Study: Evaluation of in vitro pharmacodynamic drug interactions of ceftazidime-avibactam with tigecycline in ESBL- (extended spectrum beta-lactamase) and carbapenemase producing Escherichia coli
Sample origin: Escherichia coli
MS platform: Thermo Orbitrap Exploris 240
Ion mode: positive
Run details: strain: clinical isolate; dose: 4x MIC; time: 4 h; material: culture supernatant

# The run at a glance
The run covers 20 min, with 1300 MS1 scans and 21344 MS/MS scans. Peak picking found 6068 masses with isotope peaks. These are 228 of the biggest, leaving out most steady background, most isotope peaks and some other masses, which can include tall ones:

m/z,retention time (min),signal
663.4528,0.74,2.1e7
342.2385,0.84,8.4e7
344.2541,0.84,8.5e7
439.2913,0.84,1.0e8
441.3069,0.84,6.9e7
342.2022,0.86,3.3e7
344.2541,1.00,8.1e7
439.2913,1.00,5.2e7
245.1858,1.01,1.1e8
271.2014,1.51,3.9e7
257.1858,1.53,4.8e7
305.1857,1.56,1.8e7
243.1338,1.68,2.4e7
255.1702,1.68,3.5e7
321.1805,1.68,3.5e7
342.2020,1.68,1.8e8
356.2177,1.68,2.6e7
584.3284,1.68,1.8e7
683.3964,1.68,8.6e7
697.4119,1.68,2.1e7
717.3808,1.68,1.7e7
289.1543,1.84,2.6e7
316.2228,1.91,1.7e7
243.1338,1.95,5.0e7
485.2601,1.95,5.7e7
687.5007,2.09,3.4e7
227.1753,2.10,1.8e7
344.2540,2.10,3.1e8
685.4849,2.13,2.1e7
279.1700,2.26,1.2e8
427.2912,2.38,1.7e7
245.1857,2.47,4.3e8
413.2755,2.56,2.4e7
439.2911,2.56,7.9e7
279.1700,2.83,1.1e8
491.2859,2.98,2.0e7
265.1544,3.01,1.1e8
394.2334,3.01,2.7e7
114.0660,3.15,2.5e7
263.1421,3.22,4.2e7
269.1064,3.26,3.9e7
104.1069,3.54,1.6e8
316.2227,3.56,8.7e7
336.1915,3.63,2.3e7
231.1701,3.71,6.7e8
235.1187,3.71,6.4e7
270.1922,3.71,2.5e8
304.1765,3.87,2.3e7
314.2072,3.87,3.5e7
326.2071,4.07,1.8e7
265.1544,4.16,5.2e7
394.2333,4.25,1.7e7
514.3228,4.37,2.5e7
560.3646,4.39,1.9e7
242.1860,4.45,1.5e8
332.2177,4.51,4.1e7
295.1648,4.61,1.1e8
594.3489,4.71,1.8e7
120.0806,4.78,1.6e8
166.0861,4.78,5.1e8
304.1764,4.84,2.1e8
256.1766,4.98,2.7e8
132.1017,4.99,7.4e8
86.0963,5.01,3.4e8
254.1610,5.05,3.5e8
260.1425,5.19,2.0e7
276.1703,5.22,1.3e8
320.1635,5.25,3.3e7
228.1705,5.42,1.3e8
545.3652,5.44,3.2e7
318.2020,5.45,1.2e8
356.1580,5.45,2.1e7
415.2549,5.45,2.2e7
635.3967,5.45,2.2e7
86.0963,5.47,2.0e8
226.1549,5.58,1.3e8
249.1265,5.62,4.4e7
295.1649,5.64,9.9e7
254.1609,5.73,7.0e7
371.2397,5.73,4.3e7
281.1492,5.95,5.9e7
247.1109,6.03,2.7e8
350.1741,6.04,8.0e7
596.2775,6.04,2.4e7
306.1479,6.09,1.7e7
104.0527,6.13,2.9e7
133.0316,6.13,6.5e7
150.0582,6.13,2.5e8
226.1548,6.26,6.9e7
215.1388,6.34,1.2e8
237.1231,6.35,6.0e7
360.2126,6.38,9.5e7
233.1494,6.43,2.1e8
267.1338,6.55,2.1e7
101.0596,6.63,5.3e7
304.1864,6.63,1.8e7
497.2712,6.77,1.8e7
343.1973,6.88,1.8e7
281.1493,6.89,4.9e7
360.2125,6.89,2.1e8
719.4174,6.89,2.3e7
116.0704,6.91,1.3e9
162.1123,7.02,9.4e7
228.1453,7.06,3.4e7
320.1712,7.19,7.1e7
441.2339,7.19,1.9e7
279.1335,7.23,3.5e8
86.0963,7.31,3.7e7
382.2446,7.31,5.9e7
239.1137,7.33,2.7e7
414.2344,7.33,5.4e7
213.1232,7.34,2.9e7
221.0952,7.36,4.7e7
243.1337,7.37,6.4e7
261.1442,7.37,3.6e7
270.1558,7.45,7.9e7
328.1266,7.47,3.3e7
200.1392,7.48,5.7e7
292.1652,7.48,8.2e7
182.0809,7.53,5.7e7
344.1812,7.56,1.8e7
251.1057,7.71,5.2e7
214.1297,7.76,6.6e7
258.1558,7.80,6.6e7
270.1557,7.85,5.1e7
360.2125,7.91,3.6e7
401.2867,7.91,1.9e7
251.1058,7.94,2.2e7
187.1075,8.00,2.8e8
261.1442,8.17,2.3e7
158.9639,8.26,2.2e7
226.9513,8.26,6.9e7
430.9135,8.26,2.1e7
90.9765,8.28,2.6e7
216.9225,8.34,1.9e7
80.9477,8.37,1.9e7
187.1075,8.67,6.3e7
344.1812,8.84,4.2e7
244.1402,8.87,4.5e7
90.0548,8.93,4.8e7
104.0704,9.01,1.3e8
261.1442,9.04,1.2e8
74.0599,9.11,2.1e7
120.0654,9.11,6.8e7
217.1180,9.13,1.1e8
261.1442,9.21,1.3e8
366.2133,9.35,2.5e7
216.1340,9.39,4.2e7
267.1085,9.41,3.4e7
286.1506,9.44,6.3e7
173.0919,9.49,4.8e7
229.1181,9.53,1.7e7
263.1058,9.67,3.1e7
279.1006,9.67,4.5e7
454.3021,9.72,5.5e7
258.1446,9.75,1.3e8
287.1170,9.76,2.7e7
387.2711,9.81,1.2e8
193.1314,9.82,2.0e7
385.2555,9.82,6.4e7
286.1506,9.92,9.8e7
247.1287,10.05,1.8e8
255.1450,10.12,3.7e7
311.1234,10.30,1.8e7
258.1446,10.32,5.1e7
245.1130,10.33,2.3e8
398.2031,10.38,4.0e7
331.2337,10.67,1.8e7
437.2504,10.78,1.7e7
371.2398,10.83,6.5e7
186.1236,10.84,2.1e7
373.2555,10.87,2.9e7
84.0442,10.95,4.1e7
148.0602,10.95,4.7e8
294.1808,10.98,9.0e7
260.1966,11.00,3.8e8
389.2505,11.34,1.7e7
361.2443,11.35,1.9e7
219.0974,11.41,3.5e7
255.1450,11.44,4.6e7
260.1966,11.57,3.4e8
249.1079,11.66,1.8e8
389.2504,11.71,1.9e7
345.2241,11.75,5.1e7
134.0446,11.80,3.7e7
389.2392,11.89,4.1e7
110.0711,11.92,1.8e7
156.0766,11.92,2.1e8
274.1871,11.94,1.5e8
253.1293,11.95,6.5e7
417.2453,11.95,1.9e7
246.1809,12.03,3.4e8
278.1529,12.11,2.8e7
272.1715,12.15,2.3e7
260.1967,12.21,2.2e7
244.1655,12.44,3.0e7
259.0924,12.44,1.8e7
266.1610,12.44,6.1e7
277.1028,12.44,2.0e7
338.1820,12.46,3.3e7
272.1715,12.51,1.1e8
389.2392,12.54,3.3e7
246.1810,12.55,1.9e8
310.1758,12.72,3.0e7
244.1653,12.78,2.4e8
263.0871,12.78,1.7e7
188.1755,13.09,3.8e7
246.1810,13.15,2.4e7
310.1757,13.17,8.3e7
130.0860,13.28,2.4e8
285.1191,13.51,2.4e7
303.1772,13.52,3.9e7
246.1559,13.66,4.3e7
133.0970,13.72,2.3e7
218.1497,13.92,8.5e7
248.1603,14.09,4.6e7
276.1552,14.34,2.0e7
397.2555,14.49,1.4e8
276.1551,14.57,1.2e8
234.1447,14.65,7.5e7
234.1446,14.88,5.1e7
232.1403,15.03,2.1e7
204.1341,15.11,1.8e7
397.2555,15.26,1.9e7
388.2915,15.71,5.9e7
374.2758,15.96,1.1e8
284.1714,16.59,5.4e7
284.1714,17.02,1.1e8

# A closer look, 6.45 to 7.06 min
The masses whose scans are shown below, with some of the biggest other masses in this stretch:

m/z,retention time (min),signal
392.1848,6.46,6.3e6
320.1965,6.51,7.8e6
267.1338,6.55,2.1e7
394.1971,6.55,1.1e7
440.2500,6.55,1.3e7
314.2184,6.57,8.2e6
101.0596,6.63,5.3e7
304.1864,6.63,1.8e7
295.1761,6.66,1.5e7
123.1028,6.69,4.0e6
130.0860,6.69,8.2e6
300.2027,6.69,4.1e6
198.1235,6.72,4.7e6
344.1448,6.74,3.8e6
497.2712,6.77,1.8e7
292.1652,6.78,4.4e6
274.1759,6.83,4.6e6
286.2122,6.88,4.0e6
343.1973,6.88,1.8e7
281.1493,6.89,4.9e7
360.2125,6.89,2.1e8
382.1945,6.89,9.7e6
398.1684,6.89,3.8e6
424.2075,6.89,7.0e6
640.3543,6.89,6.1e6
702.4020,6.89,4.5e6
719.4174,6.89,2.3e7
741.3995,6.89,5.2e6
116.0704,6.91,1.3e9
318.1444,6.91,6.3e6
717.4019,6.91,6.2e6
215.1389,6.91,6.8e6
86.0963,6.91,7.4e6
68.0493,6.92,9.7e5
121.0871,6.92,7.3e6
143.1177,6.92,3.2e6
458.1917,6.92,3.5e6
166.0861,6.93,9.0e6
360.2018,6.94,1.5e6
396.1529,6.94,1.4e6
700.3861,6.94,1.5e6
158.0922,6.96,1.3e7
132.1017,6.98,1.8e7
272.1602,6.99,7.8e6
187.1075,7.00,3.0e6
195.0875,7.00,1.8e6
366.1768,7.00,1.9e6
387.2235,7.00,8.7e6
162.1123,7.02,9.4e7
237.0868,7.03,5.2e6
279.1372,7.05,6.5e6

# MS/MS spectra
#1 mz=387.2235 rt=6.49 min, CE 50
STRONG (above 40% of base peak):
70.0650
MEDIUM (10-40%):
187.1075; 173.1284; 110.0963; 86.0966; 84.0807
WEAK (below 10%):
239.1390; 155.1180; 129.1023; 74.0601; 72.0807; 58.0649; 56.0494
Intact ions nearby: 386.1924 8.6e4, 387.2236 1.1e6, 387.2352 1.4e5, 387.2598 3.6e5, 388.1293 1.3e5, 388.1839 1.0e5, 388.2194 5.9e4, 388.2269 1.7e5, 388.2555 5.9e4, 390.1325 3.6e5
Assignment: C17H31N4O6+; most likely C17H30N4O6 as [M+H]+. No structure assigned.
Peak formulas, by exact mass:
- m/z 56.0494 C3H6N+
- m/z 58.0649 C3H8N+
- m/z 70.0650 C4H8N+
- m/z 72.0807 C4H10N+
- m/z 74.0601 C3H8NO+
- m/z 84.0807 C5H10N+
- m/z 86.0966 C5H12N+
- m/z 110.0963 C7H12N+
- m/z 129.1023 C6H13N2O+
- m/z 155.1180 C8H15N2O+
- m/z 173.1284 C8H17N2O2+
- m/z 187.1075 C8H15N2O3+
- m/z 239.1390 C12H19N2O3+
Possible structures for C17H30N4O6 [M+H]+ (probability):
- CC(NC(=O)C1CCCN1C(=O)C(NC(=O)C(N)C(C)O)C(C)C)C(=O)O (in silico) 0.17
- other 0.83

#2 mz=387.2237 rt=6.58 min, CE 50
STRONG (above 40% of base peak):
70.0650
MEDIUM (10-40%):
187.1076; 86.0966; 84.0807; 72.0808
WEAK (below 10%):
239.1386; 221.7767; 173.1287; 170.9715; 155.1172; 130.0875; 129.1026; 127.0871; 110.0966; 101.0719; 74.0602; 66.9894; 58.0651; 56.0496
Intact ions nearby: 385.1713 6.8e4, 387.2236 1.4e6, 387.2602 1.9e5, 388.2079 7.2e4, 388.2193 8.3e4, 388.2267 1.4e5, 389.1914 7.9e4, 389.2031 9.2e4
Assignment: C17H31N4O6+; most likely C17H30N4O6 as [M+H]+. No structure assigned.
Peak formulas, by exact mass:
- m/z 56.0496 C3H6N+
- m/z 58.0651 C3H8N+
- m/z 70.0650 C4H8N+
- m/z 72.0808 C4H10N+
- m/z 74.0602 C3H8NO+
- m/z 84.0807 C5H10N+
- m/z 86.0966 C5H12N+
- m/z 110.0966 C7H12N+
- m/z 127.0871 C6H11N2O+
- m/z 129.1026 C6H13N2O+
- m/z 173.1287 C8H17N2O2+
- m/z 187.1076 C8H15N2O3+
- m/z 239.1386 C12H19N2O3+
Possible structures for C17H30N4O6 [M+H]+ (probability):
- CC(NC(=O)C1CCCN1C(=O)C(NC(=O)C(N)C(C)O)C(C)C)C(=O)O (in silico) 0.17
- other 0.83

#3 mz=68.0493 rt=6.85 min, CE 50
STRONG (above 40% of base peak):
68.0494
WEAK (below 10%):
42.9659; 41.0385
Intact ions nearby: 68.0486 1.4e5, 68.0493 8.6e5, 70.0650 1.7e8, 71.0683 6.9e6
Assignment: Composition C4H6N+; not identified further. A better scan would help confirm this.
Peak formulas, by exact mass:
- m/z 41.0385 C3H5+
- m/z 68.0494 C4H6N+ precursor

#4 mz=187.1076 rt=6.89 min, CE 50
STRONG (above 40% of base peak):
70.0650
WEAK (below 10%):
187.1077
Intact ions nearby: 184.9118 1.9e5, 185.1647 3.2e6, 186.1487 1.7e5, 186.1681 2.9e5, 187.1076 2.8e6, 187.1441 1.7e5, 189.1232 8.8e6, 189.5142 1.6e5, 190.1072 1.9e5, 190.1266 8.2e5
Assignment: Composition C8H15N2O3+; not identified further. May be an in-source fragment.
Peak formulas, by exact mass:
- m/z 70.0650 C4H8N+
- m/z 187.1077 C8H15N2O3+ precursor

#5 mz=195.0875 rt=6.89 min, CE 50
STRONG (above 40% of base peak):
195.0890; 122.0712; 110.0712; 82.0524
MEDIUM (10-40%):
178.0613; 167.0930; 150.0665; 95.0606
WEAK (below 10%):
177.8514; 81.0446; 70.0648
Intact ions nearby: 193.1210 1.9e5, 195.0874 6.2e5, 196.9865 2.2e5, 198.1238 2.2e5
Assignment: Composition C8H11N4O2+; not identified further. Class: Carboxylic acids and derivatives. May be an in-source fragment.
Peak formulas, by exact mass:
- m/z 70.0648 C4H8N+
- m/z 81.0446 C4H5N2+
- m/z 95.0606 C5H7N2+
- m/z 110.0712 C5H8N3+
- m/z 122.0712 C6H8N3+
- m/z 150.0665 C7H8N3O+
- m/z 167.0930 C7H11N4O+
- m/z 178.0613 C8H8N3O2+
- m/z 195.0890 C8H11N4O2+ precursor

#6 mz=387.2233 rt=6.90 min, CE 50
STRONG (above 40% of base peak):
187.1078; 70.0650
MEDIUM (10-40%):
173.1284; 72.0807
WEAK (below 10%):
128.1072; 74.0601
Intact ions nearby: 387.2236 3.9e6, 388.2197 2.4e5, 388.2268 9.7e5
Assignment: C17H31N4O6+; most likely C17H30N4O6 as [M+H]+. No structure assigned.
Peak formulas, by exact mass:
- m/z 70.0650 C4H8N+
- m/z 72.0807 C4H10N+
- m/z 74.0601 C3H8NO+
- m/z 173.1284 C8H17N2O2+
- m/z 187.1078 C8H15N2O3+
Possible structures for C17H30N4O6 [M+H]+ (probability):
- CC(NC(=O)C1CCCN1C(=O)C(NC(=O)C(N)C(C)O)C(C)C)C(=O)O (in silico) 0.18
- CC(C)C(NC(=O)C(N)C(C)O)C(=O)N1CCCC1C(=O)N(C)CC(=O)O 0.06
- other 0.76

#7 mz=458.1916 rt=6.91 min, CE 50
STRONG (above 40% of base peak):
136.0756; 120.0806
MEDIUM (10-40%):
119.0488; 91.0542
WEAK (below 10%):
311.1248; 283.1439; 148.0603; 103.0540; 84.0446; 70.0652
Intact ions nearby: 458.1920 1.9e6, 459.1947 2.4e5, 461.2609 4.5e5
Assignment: Likely Phe-Tyr-Glu, NC(Cc1ccccc1)C(=O)NC(Cc1ccc(O)cc1)C(=O)NC(CCC(=O)O)C(=O)O or a close isomer (C23H27N3O7, [M+H]+). Class: Polypeptides.
Peak formulas, by exact mass:
- m/z 84.0446 C4H6NO+
- m/z 91.0542 C7H7+
- m/z 103.0540 C8H7+
- m/z 119.0488 C8H7O+
- m/z 120.0806 C8H10N+
- m/z 136.0756 C8H10NO+
- m/z 283.1439 C17H19N2O2+

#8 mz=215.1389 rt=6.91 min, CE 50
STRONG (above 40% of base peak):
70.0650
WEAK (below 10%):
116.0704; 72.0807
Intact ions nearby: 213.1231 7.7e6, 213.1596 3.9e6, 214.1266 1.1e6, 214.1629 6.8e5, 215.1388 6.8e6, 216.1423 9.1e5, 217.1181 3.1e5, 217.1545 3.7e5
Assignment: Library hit: H-Pro-Val-OH; C10H18N2O3; [M+H]+; CC(C)C(NC(=O)C1CCCN1)C(=O)O.
Peak formulas, by exact mass:
- m/z 70.0650 C4H8N+ pyrrolinium (proline/pyrrolidine immonium)
- m/z 72.0807 C4H10N+ valine immonium
- m/z 116.0704 C5H10NO2+ (*NC(C(=O)O)C(C)C)

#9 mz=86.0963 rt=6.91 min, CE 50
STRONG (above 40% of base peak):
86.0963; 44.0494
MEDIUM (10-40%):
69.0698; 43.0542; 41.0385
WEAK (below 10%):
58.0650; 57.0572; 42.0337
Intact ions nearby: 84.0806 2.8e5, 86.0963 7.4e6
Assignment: Composition C5H12N+; not identified further. May be an in-source fragment.
Peak formulas, by exact mass:
- m/z 41.0385 C3H5+
- m/z 42.0337 C2H4N+
- m/z 43.0542 C3H7+
- m/z 44.0494 C2H6N+
- m/z 69.0698 C5H9+
- m/z 86.0963 C5H12N+ precursor

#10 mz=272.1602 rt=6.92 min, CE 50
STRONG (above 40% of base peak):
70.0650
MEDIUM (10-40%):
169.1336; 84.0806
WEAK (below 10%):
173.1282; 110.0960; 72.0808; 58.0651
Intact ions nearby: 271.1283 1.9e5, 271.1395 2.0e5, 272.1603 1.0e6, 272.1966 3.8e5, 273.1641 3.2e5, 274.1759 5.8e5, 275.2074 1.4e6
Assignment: C12H22N3O4+; most likely C12H21N3O4 as [M+H]+. No structure assigned. Class: Carboxylic acids and derivatives.
Peak formulas, by exact mass:
- m/z 70.0650 C4H8N+
- m/z 72.0808 C4H10N+
- m/z 84.0806 C5H10N+
- m/z 110.0960 C7H12N+
- m/z 169.1336 C9H17N2O+

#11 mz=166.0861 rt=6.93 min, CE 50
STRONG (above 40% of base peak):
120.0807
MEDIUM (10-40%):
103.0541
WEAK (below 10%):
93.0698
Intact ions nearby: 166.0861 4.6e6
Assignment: Level 2: Phenylalanine | C9H11NO2 | [M+H]+ | NC(Cc1ccccc1)C(=O)O. Belongs to Organic acids and derivatives > Carboxylic acids and derivatives.
Peak formulas, by exact mass:
- m/z 93.0698 C7H9+
- m/z 103.0541 C8H7+
- m/z 120.0807 C8H10N+

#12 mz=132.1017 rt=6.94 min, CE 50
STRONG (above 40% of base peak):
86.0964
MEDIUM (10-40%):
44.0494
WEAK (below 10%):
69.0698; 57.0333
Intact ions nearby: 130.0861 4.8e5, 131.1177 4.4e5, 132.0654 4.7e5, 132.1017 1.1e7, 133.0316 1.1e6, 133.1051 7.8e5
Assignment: Level 3: C6H13NO2 | [M+H]+ | Leucine or isomer | CC(C)CC(N)C(=O)O The isomer Norleucine (CCCCC(N)C(=O)O) fits about as well.
Peak formulas, by exact mass:
- m/z 44.0494 C2H6N+
- m/z 69.0698 C5H9+
- m/z 86.0964 C5H12N+

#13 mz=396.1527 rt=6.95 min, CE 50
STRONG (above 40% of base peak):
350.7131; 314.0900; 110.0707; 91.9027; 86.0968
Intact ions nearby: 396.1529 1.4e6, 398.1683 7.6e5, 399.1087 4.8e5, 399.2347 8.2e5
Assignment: C16H27KN3O6+; most likely C16H27N3O6 as [M+K]+. No structure assigned. This ion alone may not settle the call.
Peak formulas, by exact mass:
- m/z 86.0968 C5H12N+
- m/z 110.0707 C5H8N3+
- m/z 314.0900 C14H17KN3O3+

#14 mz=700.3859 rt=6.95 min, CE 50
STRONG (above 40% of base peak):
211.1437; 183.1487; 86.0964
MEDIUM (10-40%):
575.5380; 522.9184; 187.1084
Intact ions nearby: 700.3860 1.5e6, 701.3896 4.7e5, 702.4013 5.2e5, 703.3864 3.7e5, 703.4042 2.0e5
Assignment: Best ion formula, uncertain: C31H54N7O11+. A better scan would help confirm this.
Peak formulas, by exact mass:
- m/z 86.0964 C5H12N+
- m/z 183.1487 C10H19N2O+
- m/z 187.1084 C8H15N2O3+
- m/z 211.1437 C11H19N2O2+

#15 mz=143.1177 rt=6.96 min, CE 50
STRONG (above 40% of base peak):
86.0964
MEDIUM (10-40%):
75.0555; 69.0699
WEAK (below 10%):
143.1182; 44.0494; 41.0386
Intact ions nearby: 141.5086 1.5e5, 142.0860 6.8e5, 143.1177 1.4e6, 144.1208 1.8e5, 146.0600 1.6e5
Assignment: Composition C7H15N2O+; not identified further. Class: Carboxylic acids and derivatives.
Peak formulas, by exact mass:
- m/z 41.0386 C3H5+
- m/z 44.0494 C2H6N+
- m/z 69.0699 C5H9+
- m/z 75.0555 C2H7N2O+
- m/z 86.0964 C5H12N+
- m/z 143.1182 C7H15N2O+ precursor

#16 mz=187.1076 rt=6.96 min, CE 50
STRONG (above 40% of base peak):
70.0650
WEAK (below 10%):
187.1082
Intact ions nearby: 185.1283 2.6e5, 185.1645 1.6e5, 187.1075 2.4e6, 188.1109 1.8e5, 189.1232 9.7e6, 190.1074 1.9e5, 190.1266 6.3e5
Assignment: Composition C8H15N2O3+; not identified further. May be an in-source fragment.
Peak formulas, by exact mass:
- m/z 70.0650 C4H8N+
- m/z 187.1082 C8H15N2O3+ precursor

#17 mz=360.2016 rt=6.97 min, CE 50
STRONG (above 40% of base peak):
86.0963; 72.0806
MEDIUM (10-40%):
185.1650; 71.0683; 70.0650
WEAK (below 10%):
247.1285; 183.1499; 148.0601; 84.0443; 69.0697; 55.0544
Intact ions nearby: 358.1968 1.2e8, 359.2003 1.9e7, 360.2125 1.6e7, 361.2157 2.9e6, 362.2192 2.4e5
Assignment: Candidate ion formulas, none certain: C17H30NO7+, score 0.78. Under C17H30NO7+: peaks explained: 69.0697 C5H9+, 55.0544 C4H7+. The spectrum may be mixed.

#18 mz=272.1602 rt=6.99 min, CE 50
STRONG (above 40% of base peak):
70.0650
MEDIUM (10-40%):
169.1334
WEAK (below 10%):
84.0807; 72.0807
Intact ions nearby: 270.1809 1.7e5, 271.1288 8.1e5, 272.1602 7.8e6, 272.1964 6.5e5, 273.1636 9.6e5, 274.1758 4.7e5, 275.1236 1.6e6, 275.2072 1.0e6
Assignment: Likely Pro-Val-Gly, CC(C)C(NC(=O)C1CCCN1)C(=O)NCC(=O)O or a close isomer (C12H21N3O4, [M+H]+). Class: Carboxylic acids and derivatives.
Peak formulas, by exact mass:
- m/z 70.0650 C4H8N+
- m/z 72.0807 C4H10N+
- m/z 84.0807 C5H10N+
- m/z 169.1334 C9H17N2O+

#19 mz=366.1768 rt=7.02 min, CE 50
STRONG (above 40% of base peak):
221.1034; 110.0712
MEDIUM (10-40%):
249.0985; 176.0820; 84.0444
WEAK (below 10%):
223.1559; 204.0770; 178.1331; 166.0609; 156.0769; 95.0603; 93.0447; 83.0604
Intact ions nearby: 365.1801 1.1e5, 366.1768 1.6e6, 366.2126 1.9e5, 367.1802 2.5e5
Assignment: C16H24N5O5+; most likely C16H25N5O6 as [M+H-H2O]+. No structure assigned. Class: Polypeptides.
Peak formulas, by exact mass:
- m/z 83.0604 C4H7N2+
- m/z 84.0444 C4H6NO+
- m/z 93.0447 C5H5N2+
- m/z 95.0603 C5H7N2+
- m/z 110.0712 C5H8N3+
- m/z 156.0769 C6H10N3O2+
- m/z 166.0609 C7H8N3O2+
- m/z 176.0820 C9H10N3O+
- m/z 178.1331 C10H16N3+
- m/z 204.0770 C10H10N3O2+
- m/z 221.1034 C10H13N4O2+
- m/z 223.1559 C11H19N4O+
- m/z 249.0985 C11H13N4O3+
Possible structures (probability):
- CC(C)C(NC(=O)C(Cc1cnc[nH]1)NC(=O)C1CCC(=O)N1)C(=O)O as [M+H]+ (in silico) 0.13
- CC(C)C(NC(=O)C(Cc1cnc[nH]1)NC(=O)C(N)CCC(=O)O)C(=O)O as [M+H-H2O]+ 0.12
- other 0.75

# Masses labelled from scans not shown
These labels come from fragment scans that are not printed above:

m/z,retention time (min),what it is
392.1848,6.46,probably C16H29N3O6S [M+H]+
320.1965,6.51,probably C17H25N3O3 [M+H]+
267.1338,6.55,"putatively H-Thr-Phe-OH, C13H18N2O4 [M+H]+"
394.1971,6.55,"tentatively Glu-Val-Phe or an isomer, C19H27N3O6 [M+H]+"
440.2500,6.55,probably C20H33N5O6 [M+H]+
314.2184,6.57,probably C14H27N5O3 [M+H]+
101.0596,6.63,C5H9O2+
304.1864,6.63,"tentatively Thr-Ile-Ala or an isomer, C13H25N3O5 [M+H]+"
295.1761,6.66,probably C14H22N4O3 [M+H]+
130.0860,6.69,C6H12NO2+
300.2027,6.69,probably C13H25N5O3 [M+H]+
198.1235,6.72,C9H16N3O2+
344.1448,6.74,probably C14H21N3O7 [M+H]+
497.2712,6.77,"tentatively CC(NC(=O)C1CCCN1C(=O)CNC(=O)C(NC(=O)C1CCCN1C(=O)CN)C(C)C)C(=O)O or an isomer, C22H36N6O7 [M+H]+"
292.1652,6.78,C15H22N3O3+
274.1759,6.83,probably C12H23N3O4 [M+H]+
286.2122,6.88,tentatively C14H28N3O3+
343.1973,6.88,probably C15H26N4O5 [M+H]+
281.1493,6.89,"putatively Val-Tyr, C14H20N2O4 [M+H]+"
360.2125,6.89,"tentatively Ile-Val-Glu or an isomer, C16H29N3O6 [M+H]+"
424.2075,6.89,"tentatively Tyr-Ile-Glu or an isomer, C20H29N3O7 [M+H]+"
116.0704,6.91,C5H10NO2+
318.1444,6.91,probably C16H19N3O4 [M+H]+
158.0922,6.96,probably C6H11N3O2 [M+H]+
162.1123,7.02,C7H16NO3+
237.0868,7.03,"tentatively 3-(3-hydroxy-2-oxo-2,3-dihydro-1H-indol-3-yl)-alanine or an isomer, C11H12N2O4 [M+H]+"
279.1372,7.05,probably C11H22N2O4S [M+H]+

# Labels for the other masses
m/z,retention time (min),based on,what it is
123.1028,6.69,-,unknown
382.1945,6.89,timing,probably [M+Na]+ of the molecule that gives 360.2125 (tentatively Ile-Val-Glu or an isomer)
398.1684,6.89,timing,probably [M+K]+ of the molecule that gives 360.2125 (tentatively Ile-Val-Glu or an isomer)
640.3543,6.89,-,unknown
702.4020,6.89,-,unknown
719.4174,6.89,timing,probably [2M+H]+ of the molecule that gives 360.2125 (tentatively Ile-Val-Glu or an isomer)
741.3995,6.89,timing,probably [2M+Na]+ of the molecule that gives 360.2125 (tentatively Ile-Val-Glu or an isomer)
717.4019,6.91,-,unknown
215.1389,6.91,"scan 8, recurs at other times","putatively H-Pro-Val-OH, C10H18N2O3 [M+H]+ (perhaps background, or a peak's tail)"
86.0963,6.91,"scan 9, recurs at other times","C5H12N+ (perhaps background, or a peak's tail)"
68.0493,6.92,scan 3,probably C4H6N+
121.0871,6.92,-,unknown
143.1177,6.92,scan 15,C7H15N2O+
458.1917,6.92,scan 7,"likely Phe-Tyr-Glu or an isomer, C23H27N3O7 [M+H]+"
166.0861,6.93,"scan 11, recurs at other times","putatively Phenylalanine, C9H11NO2 [M+H]+ (perhaps background, or a peak's tail)"
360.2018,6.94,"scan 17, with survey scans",probably an isotope peak of 358.1968
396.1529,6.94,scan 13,probably C16H27N3O6 [M+K]+
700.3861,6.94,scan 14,tentatively C31H54N7O11+
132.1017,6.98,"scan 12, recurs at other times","tentatively Leucine or an isomer, C6H13NO2 [M+H]+ (perhaps background, or a peak's tail)"
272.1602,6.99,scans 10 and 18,"likely Pro-Val-Gly or an isomer, C12H21N3O4 [M+H]+"
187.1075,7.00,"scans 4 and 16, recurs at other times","C8H15N2O3+ (perhaps background, or a peak's tail)"
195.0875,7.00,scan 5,C8H11N4O2+
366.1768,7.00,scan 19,probably C16H25N5O6 [M+H-H2O]+
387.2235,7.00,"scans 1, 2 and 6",probably C17H30N4O6 [M+H]+

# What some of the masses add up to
- At 6.89 min, 5 masses probably come from one molecule, tentatively Ile-Val-Glu or an isomer (C16H29N3O6): 360.2125 [M+H]+, 382.1945 [M+Na]+, 398.1684 [M+K]+, 719.4174 [2M+H]+ and 741.3995 [2M+Na]+.